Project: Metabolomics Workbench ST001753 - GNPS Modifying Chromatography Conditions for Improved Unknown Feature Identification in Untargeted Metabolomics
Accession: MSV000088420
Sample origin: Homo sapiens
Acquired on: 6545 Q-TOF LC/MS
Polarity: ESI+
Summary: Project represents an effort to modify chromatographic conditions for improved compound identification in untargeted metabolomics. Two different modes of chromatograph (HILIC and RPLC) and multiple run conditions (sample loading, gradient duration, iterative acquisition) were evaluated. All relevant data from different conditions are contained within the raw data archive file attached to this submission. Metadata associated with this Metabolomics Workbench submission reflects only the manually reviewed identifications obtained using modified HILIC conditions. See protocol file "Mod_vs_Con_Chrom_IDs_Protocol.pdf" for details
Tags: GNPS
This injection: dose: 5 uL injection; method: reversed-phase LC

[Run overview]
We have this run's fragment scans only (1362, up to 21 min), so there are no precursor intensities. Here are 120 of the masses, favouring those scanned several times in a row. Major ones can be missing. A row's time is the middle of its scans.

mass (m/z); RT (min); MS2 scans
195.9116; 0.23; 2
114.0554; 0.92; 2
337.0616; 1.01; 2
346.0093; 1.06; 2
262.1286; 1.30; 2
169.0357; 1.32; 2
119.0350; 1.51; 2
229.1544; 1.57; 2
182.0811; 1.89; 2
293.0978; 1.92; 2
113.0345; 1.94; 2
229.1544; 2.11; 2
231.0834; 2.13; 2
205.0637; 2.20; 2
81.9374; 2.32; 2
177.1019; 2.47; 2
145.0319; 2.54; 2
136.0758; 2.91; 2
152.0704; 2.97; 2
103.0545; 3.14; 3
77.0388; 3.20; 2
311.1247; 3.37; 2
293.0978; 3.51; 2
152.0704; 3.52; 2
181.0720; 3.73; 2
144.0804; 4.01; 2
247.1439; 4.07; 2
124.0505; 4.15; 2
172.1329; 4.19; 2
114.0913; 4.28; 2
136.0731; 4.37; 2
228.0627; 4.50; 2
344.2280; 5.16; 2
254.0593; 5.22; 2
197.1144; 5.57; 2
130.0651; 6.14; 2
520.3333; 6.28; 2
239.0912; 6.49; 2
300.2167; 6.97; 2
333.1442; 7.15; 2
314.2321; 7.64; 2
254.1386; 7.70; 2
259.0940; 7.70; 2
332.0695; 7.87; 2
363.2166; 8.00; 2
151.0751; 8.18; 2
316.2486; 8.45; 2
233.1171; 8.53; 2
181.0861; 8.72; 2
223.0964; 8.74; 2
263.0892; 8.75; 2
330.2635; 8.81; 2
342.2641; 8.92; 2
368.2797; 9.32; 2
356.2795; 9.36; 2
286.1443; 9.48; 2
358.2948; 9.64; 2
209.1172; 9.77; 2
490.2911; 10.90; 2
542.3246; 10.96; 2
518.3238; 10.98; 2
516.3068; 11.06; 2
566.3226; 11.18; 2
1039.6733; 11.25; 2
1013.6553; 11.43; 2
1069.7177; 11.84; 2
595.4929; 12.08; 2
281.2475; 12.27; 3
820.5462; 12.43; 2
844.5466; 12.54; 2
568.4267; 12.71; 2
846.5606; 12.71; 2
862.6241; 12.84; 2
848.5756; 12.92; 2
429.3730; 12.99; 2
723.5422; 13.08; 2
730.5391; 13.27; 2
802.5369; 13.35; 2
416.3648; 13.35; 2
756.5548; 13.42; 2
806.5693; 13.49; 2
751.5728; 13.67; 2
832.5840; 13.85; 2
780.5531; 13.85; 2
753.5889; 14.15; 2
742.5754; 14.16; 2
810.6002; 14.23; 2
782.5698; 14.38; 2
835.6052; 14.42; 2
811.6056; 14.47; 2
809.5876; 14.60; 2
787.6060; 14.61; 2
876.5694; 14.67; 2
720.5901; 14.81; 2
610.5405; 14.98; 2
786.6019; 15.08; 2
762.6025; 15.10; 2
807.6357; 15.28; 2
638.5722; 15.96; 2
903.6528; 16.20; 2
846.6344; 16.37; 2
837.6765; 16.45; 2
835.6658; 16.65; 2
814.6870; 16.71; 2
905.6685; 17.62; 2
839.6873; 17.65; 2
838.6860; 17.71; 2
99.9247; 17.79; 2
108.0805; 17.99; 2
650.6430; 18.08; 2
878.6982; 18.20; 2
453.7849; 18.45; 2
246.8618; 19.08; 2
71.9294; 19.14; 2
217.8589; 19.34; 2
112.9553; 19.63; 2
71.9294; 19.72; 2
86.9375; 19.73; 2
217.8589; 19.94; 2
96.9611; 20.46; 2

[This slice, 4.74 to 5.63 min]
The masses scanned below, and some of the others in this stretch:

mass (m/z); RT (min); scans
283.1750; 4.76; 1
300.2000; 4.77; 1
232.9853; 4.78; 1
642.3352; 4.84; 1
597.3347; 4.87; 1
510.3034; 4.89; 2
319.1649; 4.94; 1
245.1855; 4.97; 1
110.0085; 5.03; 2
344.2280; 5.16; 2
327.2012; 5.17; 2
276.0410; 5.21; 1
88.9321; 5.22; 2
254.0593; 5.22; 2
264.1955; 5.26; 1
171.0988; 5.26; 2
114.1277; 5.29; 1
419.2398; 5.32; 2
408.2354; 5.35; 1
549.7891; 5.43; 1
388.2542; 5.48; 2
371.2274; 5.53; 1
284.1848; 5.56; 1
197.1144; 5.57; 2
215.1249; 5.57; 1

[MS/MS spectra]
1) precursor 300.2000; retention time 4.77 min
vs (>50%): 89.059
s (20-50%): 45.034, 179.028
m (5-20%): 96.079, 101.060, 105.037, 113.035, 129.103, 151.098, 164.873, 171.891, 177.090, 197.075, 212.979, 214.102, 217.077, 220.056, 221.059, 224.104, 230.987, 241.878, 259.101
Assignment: Low-mass fragments fit 129.103 C6H13N2O+, 101.060 C5H9O2+, 89.059 C4H9O2+, 45.034 C2H5O+. Possible markers: 89.059 (polyethylene glycol unit). Formula: undetermined. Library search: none.

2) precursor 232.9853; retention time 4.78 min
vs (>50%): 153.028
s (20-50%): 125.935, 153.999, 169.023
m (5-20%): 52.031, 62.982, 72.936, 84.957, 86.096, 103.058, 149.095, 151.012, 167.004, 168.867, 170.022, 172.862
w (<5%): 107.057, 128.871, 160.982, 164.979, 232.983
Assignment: Mass differences fit SO3 to 153.028. Formula: undetermined. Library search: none.

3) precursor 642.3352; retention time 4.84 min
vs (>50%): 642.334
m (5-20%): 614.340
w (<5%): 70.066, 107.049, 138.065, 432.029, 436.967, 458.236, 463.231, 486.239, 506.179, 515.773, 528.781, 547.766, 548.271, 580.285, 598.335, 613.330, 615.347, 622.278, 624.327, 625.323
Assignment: Mass differences fit CO to 614.340. Low-mass fragments fit 138.065 C6H8N3O+, 107.049 C7H7O+. Formula: undetermined. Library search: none.

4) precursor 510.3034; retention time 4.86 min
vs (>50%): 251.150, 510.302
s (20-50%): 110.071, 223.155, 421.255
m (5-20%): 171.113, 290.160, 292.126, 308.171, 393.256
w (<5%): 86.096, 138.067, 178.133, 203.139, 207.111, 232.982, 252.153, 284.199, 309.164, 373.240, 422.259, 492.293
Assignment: Tentatively CC(C)CC(NC(=O)CNC(=O)C(CC(C)C)NC(=O)C(N)Cc1cnc[nH]1)C(=O)NC(C)C(=O)O or a related isomer (C23H39N7O6, [M+H]+).
Peaks:
  510.302 C23H40N7O6+ (precursor)
  492.293 C23H38N7O5+ (loss of H2O)
  421.255 C20H33N6O4+ (loss of C3H7NO2)
  308.171 C14H22N5O3+
  292.126 C9H18N5O6+
  251.150 C12H19N4O2+
  223.155 C11H19N4O+
  203.139 C9H19N2O3+
  171.113 C8H15N2O2+
  110.071 C5H8N3+
  86.096 C5H12N+
Ranked candidates for C23H39N7O6 [M+H]+:
  0.16 CC(C)CC(NC(=O)CNC(=O)C(CC(C)C)NC(=O)C(N)Cc1cnc[nH]1)C(=O)NC(C)C(=O)O
  0.03 CCC(C)C(NC(=O)C(N)Cc1cnc[nH]1)C(=O)NCC(=O)NC(CC(C)C)C(=O)NC(C)C(=O)O (in silico)
  0.81 not listed

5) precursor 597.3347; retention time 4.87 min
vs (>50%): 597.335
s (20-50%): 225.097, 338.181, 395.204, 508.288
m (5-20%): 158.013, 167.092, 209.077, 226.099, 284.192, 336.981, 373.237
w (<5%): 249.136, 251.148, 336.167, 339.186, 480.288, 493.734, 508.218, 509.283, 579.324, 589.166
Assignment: Likely formula C26H44N8O8 ([M+H]+, ion C26H45N8O8+).
Peaks:
  597.335 C26H45N8O8+ (precursor)
  579.324 C26H43N8O7+ (loss of H2O)
  509.283 C22H37N8O6+ (loss of C4H8O2)
  508.288 C23H38N7O6+ (loss of C3H7NO2)
  395.204 C17H27N6O5+
  336.167 C15H22N5O4+
  284.192 C9H26N5O5+
  251.148 C11H23O6+

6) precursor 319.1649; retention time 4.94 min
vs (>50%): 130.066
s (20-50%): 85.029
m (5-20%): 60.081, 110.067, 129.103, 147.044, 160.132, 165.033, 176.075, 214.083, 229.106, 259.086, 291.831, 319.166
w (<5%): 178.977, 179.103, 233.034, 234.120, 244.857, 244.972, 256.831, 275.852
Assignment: Likely formula C17H22N2O4 ([M+H]+, ion C17H23N2O4+).
Peaks:
  319.166 C17H23N2O4+ (precursor)
  147.044 C9H7O2+
  130.066 C9H8N+
  85.029 C4H5O2+
  60.081 C3H10N+
Ranked candidates for C17H22N2O4 [M+H]+:
  0.21 C[N+](C)(C)CC(CC(=O)[O-])OC(=O)Cc1c[nH]c2ccccc12
  0.05 C[N+](C)(C)CC(CC(=O)[O-])OC(=O)Cn1ccc2ccccc21 (in silico)
  0.74 not listed

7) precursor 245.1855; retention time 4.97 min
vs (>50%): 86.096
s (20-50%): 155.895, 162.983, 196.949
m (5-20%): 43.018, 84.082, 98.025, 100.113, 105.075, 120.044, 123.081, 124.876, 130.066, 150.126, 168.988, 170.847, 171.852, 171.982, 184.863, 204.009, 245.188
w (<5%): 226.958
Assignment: Likely formula C12H24N2O3 ([M+H]+, ion C12H25N2O3+).
Peaks:
  245.188 C12H25N2O3+ (precursor)
  130.066 C9H8N+
  123.081 C8H11O+
  120.044 C7H6NO+
  100.113 C6H14N+
  86.096 C5H12N+
  43.018 C2H3O+

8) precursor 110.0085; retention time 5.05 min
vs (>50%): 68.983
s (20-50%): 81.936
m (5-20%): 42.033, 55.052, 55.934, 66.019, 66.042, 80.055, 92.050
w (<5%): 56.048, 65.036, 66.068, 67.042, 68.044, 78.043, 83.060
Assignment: Likely inorganic or metal-containing ion.

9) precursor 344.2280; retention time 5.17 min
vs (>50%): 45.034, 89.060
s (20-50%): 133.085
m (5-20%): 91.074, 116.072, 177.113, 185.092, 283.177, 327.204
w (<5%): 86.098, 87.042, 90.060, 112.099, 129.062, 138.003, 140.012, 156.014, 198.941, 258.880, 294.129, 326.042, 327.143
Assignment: Best structure, with high confidence: heptaethylene glycol, OCCOCCOCCOCCOCCOCCOCCO (C14H30O8, [M+NH4]+). This scan alone may not settle the call.
Peaks:
  177.113 C8H17O4+
  133.085 C6H13O3+
  91.074 C4H11O2+
  89.060 C4H9O2+
  45.034 C2H5O+
Ranked candidates for C14H30O8 [M+NH4]+:
  0.91 heptaethylene glycol, OCCOCCOCCOCCOCCOCCOCCO
  0.09 not listed

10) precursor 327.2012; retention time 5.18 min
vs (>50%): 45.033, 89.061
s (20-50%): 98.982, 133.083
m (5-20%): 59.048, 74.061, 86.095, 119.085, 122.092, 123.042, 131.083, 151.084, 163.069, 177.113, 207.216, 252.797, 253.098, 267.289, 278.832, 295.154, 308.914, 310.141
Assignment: Comes out with scan 9, and together they fit one molecule, C14H30O8, as [M+NH4]+ there and [M+H]+ here. Tentatively heptaethylene glycol, OCCOCCOCCOCCOCCOCCOCCO (C14H30O8, [M+H]+).

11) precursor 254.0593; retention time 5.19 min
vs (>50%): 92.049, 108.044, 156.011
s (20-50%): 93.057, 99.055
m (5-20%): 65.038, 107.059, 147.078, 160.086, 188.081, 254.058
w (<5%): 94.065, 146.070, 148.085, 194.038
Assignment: Likely formula C10H11N3O3S ([M+H]+, ion C10H12N3O3S+). Likely class: Benzene and substituted derivatives.
Peaks:
  254.058 C10H12N3O3S+ (precursor)
  188.081 C10H10N3O+ (loss of H2O2S)
  160.086 C9H10N3+ (loss of CH2O3S)
  156.011 C6H6NO2S+ (loss of C4H6N2O)
  147.078 C8H9N3+•
  108.044 C6H6NO+
  99.055 C4H7N2O+
  93.057 C6H7N+•
  92.049 C6H6N+
  65.038 C5H5+

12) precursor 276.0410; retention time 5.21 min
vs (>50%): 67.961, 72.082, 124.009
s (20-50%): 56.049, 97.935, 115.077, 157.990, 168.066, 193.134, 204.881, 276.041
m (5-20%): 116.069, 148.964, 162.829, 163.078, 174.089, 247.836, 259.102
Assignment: Elutes with scan 11, and together they fit one molecule, C10H11N3O3S, as [M+H]+ there and [M+Na]+ here. That would make the ion C10H11N3NaO3S+.

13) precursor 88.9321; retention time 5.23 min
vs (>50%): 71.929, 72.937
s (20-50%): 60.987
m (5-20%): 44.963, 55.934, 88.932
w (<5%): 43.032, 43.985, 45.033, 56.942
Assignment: Likely inorganic or metal-containing ion.

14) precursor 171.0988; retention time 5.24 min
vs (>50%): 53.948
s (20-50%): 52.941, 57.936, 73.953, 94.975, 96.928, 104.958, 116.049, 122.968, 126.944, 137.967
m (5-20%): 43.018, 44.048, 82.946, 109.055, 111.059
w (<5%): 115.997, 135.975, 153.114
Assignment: Formula: undetermined. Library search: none.

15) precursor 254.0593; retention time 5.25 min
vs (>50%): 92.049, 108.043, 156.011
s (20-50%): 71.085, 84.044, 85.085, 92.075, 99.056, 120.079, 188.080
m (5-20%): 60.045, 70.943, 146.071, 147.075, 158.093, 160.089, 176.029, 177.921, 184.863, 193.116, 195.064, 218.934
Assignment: Likely formula C10H11N3O3S ([M+H]+, ion C10H12N3O3S+).
Peaks:
  195.064 C8H9N3O3+•
  156.011 C6H6NO2S+ (loss of C4H6N2O)
  146.071 C8H8N3+
  108.043 C6H6NO+
  92.049 C6H6N+
  84.044 C4H6NO+
  60.045 C2H6NO+

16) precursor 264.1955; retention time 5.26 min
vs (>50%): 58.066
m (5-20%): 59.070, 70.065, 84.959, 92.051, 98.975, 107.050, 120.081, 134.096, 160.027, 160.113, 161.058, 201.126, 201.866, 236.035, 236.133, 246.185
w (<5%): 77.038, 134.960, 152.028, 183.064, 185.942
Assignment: Likely formula C16H25NO2 ([M+H]+, ion C16H26NO2+).
Peaks:
  246.185 C16H24NO+ (loss of H2O)
  134.096 C9H12N+
  120.081 C8H10N+
  107.050 C7H7O+
  70.065 C4H8N+
  58.066 C3H8N+
Ranked candidates for C16H25NO2 [M+H]+:
  0.38 Desvenlafaxine, CN(C)CC(c1ccc(O)cc1)C1(O)CCCCC1
  0.07 Tramadol, COc1cccc(C2(O)CCCCC2CN(C)C)c1
  0.03 2-[2-(dimethylamino)-1-(1-hydroxycyclohexyl)ethyl]phenol, CN(C)CC(c1ccccc1O)C1(O)CCCCC1
  0.52 not listed

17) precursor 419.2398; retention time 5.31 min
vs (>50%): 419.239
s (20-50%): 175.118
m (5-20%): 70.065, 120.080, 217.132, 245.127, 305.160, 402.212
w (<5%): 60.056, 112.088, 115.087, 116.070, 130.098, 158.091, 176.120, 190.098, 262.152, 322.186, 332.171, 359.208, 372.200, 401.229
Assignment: [M+H]+ of C20H30N6O4; probably prolylphenylalanylarginine, NC(N)=NCCCC(NC(=O)C(Cc1ccccc1)NC(=O)C1CCCN1)C(=O)O or a near isomer.
Peaks:
  419.239 C20H31N6O4+ (precursor)
  402.212 C20H28N5O4+ (loss of NH3)
  401.229 C20H29N6O3+ (loss of H2O)
  332.171 C16H22N5O3+ (loss of C4H9NO)
  322.186 C15H24N5O3+ (loss of C5H7NO)
  305.160 C15H21N4O3+
  245.127 C14H17N2O2+
  175.118 C6H15N4O2+
  158.091 C6H12N3O2+
  120.080 C8H10N+
  112.088 C5H10N3+
  70.065 C4H8N+

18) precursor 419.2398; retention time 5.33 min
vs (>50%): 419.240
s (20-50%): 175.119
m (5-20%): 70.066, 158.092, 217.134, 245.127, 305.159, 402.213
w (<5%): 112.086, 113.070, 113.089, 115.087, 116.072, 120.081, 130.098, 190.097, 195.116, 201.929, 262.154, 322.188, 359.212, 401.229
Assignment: [M+H]+ of C20H30N6O4; probably prolylphenylalanylarginine, NC(N)=NCCCC(NC(=O)C(Cc1ccccc1)NC(=O)C1CCCN1)C(=O)O or a near isomer.
Peaks:
  419.240 C20H31N6O4+ (precursor)
  402.213 C20H28N5O4+ (loss of NH3)
  401.229 C20H29N6O3+ (loss of H2O)
  305.159 C15H21N4O3+
  262.154 C14H20N3O2+
  217.134 C13H17N2O+
  190.097 C10H12N3O+
  175.119 C6H15N4O2+
  158.092 C6H12N3O2+
  130.098 C5H12N3O+
  120.081 C8H10N+
  115.087 C5H11N2O+
  113.070 C5H9N2O+
  112.086 C5H10N3+
  70.066 C4H8N+

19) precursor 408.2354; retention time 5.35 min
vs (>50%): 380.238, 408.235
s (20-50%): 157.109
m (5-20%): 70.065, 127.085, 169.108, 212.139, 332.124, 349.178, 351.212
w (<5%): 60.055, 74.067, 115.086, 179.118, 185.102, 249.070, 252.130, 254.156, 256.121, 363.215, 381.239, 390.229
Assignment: Low-mass fragments fit 115.086 C5H11N2O+, 70.065 C4H8N+. Possible markers: 70.065 (proline immonium). Formula: undetermined. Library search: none.

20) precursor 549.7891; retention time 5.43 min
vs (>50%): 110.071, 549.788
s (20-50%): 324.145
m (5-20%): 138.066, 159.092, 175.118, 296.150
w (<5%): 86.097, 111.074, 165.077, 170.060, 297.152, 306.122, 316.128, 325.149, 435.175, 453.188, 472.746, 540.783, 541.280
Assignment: Low-mass fragments fit 159.092 C10H11N2+, 138.066 C6H8N3O+, 110.071 C5H8N3+. Possible markers: 110.071 (histidine immonium). Formula: undetermined. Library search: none.

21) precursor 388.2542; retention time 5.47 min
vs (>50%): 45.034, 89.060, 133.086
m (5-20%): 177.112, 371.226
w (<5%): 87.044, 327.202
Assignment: [M+NH4]+ of C16H34O9, probably Octaethylene glycol, OCCOCCOCCOCCOCCOCCOCCOCCO.
Peaks:
  371.226 C16H35O9+ (loss of NH3)
  177.112 C8H17O4+
  133.086 C6H13O3+
  89.060 C4H9O2+
  45.034 C2H5O+
Ranked candidates for C16H34O9 [M+NH4]+:
  0.87 Octaethylene glycol, OCCOCCOCCOCCOCCOCCOCCOCCO
  0.13 not listed

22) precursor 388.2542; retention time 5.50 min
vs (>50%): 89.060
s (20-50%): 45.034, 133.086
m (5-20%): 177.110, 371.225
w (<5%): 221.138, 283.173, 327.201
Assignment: [M+NH4]+ of C16H34O9, probably Octaethylene glycol, OCCOCCOCCOCCOCCOCCOCCOCCO.
Peaks:
  133.086 C6H13O3+
  89.060 C4H9O2+
  45.034 C2H5O+
Ranked candidates for C16H34O9 [M+NH4]+:
  0.87 Octaethylene glycol, OCCOCCOCCOCCOCCOCCOCCOCCO
  0.13 not listed

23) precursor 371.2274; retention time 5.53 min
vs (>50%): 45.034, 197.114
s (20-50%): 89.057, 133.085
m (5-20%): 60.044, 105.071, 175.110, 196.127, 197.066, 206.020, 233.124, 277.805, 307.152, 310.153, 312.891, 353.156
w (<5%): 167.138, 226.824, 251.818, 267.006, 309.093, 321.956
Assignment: Elutes with scan 21, and together they fit one molecule, C16H34O9, as [M+NH4]+ there and [M+H]+ here. So this ion is probably C16H35O9+.

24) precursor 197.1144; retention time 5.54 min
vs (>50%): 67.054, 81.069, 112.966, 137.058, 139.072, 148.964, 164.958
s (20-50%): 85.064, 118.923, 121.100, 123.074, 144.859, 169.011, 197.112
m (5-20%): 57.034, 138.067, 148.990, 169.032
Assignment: Formula: undetermined. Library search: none.

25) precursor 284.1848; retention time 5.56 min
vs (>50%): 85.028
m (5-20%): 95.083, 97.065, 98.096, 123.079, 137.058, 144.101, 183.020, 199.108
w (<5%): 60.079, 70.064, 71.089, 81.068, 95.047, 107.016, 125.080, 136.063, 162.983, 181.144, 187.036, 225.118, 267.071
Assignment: Candidate ion formulas, none certain: C15H26NO4+, score 0.71. The first would be C15H25NO4 as [M+H]+. Under C15H26NO4+: fragments: 144.101 C7H14NO2+, 98.096 C6H12N+, 97.065 C6H9O+, 85.028 C4H5O2+. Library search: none.

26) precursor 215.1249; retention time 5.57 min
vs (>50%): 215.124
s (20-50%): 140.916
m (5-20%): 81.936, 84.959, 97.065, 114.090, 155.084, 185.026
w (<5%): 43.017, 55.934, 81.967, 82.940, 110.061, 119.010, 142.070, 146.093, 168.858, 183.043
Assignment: Low-mass fragments fit 43.017 C2H3O+. Formula: undetermined. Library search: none.

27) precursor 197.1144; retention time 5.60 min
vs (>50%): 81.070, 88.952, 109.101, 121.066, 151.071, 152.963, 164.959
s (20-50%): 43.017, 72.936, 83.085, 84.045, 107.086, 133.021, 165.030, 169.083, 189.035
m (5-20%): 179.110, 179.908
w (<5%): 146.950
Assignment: Mass differences fit C2H4 to 169.083, C2H6O to 151.071. Low-mass fragments fit 83.085 C6H11+, 43.017 C2H3O+. Formula: undetermined. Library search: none.

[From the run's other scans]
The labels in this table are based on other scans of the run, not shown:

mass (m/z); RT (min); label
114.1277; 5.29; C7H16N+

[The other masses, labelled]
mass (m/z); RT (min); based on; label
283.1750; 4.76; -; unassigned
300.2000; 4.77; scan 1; unassigned
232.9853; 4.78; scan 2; unassigned
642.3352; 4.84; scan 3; unassigned
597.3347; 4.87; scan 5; probably C26H44N8O8 [M+H]+
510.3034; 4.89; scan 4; tentatively CC(C)CC(NC(=O)CNC(=O)C(CC(C)C)NC(=O)C(N)Cc1cnc[nH]1)C(=O)NC(C)C(=O)O or an isomer, C23H39N7O6 [M+H]+
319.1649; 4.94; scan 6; probably C17H22N2O4 [M+H]+
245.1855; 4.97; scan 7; probably C12H24N2O3 [M+H]+
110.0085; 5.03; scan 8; probably an inorganic or metal-containing ion
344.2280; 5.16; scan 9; likely heptaethylene glycol, C14H30O8 [M+NH4]+, usually a lab contaminant
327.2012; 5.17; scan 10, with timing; probably [M+H]+ of the molecule that gives 344.2280 (likely heptaethylene glycol), usually a lab contaminant
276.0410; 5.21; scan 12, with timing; probably [M+Na]+ of the molecule that gives 254.0593 (C10H11N3O3S)
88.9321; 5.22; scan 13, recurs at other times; probably an inorganic or metal-containing ion (perhaps background, or a peak's tail)
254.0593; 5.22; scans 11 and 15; probably C10H11N3O3S [M+H]+
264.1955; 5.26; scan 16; probably C16H25NO2 [M+H]+
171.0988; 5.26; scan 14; unassigned
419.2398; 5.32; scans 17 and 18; likely prolylphenylalanylarginine or an isomer, C20H30N6O4 [M+H]+
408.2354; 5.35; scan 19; unassigned
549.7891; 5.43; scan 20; unassigned
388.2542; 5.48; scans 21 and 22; likely Octaethylene glycol, C16H34O9 [M+NH4]+, usually a lab contaminant
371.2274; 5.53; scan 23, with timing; probably [M+H]+ of the molecule that gives 388.2542 (likely Octaethylene glycol), usually a lab contaminant
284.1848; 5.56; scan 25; unassigned
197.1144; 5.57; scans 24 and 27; unassigned
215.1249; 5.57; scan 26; unassigned

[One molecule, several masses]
- At 5.16 min, 2 masses probably come from one molecule, likely heptaethylene glycol (C14H30O8), usually a lab contaminant: 344.2280 [M+NH4]+ and 327.2012 [M+H]+.
- At 5.22 min, 2 masses probably come from one molecule, C10H11N3O3S: 254.0593 [M+H]+ and 276.0410 [M+Na]+.
- At 5.48 min, 2 masses probably come from one molecule, likely Octaethylene glycol (C16H34O9), usually a lab contaminant: 388.2542 [M+NH4]+ and 371.2274 [M+H]+.